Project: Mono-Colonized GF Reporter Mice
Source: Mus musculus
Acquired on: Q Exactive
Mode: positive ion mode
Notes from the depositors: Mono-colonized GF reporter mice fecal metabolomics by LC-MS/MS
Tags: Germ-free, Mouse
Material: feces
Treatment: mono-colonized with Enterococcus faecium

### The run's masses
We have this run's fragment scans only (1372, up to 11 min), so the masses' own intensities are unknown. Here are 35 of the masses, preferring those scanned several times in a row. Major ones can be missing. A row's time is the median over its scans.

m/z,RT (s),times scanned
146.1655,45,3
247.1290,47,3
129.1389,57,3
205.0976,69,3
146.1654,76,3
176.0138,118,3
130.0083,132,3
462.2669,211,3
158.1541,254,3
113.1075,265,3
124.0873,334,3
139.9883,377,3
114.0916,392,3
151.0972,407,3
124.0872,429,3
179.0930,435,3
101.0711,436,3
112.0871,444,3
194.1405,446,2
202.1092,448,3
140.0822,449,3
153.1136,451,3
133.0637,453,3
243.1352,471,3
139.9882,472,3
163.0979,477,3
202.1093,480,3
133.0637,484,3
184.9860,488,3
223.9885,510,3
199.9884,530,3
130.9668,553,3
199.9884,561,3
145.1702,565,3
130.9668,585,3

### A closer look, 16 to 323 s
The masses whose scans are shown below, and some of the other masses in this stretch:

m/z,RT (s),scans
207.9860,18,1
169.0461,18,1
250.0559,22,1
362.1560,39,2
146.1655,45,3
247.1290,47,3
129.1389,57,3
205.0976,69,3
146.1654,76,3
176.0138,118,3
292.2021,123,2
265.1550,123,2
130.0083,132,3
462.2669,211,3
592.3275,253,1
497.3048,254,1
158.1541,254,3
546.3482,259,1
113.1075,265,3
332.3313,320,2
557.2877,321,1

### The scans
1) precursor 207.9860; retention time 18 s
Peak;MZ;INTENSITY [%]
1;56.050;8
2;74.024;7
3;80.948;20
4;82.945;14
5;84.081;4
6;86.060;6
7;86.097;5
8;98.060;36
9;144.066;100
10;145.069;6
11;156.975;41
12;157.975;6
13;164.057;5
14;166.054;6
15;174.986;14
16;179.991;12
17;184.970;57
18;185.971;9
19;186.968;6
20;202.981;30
Neutral losses: CO to 179.991.

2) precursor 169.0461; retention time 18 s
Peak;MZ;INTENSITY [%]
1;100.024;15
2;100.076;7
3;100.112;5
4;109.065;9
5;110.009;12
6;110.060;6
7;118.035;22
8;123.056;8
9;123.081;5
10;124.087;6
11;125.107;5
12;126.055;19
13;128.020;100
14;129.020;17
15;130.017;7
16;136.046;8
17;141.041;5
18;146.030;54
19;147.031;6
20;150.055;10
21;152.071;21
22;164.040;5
No annotation.

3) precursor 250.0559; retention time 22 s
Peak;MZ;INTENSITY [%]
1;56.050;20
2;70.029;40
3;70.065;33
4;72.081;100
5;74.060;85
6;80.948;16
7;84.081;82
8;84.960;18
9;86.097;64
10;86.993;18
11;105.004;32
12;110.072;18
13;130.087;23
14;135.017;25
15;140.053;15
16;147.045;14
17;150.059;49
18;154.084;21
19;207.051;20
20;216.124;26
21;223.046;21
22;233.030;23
Tentative formulas, best first: C8H12NO8+, score 0.83. Top candidate: [M+H]+ of C8H11NO8. If C8H12NO8+: fragment formulas: 233.030 C8H9O8+, 223.046 C7H11O8+, 207.051 C7H11O7+, 84.081 C5H10N+, 74.060 C3H8NO+, 72.081 C4H10N+, 70.065 C4H8N+, 70.029 C3H4NO+, 56.050 C3H6N+. Neutral losses: NH3 to 233.030, HCN to 223.046, HNCO to 207.051.

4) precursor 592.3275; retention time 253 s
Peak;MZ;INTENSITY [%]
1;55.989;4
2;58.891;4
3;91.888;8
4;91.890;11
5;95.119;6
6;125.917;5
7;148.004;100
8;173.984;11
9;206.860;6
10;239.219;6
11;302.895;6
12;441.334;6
C30H51NNaO7S+; most likely C30H51NO7S as [M+Na]+. No structure assigned. Class: Steroids and steroid derivatives. This ion alone may not settle the call.
Annotated peaks:
173.984: C3H5NNaO4S+
441.334: C27H46NaO3+

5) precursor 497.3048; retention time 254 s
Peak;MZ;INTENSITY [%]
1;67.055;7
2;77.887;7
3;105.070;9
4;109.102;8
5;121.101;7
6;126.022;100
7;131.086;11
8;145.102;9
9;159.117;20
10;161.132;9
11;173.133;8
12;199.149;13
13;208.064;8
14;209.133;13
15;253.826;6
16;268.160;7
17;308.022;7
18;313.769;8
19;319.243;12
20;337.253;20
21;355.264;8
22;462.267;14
C26H45N2O5S+; most likely C26H41NO5S as [M+NH4]+. No structure assigned. Class: Steroids and steroid derivatives.
Chance of each structure for C26H41NO5S [M+NH4]+:
CC(CCC(=O)NCCS(=O)(=O)O)C1CCC2C3C(=O)CC4CC=CCC4(C)C3CCC12C (in silico) (9%)
CC(CCC(=O)NCCS(=O)(=O)O)C1CCC2C3C=CC4CC(=O)CCC4(C)C3CCC12C (in silico) (7%)
other (84%)
Annotated peaks:
67.055: C5H7+
105.070: C8H9+
109.102: C8H13+
121.101: C9H13+
126.022: C2H8NO3S+
131.086: C10H11+
145.102: C11H13+
159.117: C12H15+
161.132: C12H17+
173.133: C13H17+
199.149: C15H19+
208.064: C7H14NO4S+
355.264: C24H35O2+
462.267: C26H40NO4S+ loss of H2O + NH3

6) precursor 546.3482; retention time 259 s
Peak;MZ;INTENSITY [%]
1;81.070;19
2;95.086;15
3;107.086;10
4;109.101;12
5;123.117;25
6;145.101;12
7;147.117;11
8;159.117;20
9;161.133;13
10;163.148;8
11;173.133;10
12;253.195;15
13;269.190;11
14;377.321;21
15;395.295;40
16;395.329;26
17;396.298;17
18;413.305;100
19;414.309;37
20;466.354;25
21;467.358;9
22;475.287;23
Tentative composition C28H52NO7S+. This ion alone may not settle the call.
Annotated peaks:
81.070: C6H9+
95.086: C7H11+
107.086: C8H11+
109.101: C8H13+
123.117: C9H15+
145.101: C11H13+
147.117: C11H15+
159.117: C12H15+
161.133: C12H17+
163.148: C12H19+
173.133: C13H17+
253.195: C19H25+
269.190: C19H25O+
395.295: C27H39O2+
413.305: C27H41O3+
466.354: C27H48NO5+ loss of CH4O2S
475.287: C28H43O4S+

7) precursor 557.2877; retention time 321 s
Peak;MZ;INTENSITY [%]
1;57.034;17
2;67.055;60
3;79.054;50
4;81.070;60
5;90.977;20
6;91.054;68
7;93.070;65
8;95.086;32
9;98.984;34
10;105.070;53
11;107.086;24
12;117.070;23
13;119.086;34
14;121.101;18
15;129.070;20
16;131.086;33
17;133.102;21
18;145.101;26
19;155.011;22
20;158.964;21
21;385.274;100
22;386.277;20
A weak lead: LPG 22:6, C28H45O9P, [M+H]+.
Annotated peaks:
57.034: C3H5O+
67.055: C5H7+
79.054: C6H7+
81.070: C6H9+
91.054: C7H7+
93.070: C7H9+
95.086: C7H11+
98.984: H4O4P+
105.070: C8H9+
107.086: C8H11+
117.070: C9H9+
119.086: C9H11+
121.101: C9H13+
129.070: C10H9+
131.086: C10H11+
133.102: C10H13+
145.101: C11H13+
155.011: C3H8O5P+
385.274: C25H37O3+

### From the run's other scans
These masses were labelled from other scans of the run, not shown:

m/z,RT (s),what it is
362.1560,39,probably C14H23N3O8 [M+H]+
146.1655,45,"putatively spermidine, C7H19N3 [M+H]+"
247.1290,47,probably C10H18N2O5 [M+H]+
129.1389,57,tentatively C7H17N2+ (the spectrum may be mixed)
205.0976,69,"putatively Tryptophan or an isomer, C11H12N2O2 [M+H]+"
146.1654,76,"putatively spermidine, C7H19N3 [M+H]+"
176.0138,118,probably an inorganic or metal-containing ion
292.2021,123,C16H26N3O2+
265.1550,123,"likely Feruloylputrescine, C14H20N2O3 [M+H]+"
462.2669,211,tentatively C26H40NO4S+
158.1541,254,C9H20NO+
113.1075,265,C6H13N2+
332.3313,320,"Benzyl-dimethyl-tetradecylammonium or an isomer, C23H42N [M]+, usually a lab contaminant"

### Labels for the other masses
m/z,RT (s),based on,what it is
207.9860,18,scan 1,unknown
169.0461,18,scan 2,unknown
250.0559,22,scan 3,unknown
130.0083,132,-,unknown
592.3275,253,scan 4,probably C30H51NO7S [M+Na]+
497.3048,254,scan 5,probably C26H41NO5S [M+NH4]+
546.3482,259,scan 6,tentatively C28H52NO7S+
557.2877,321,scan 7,"tentatively LPG 22:6, C28H45O9P [M+H]+"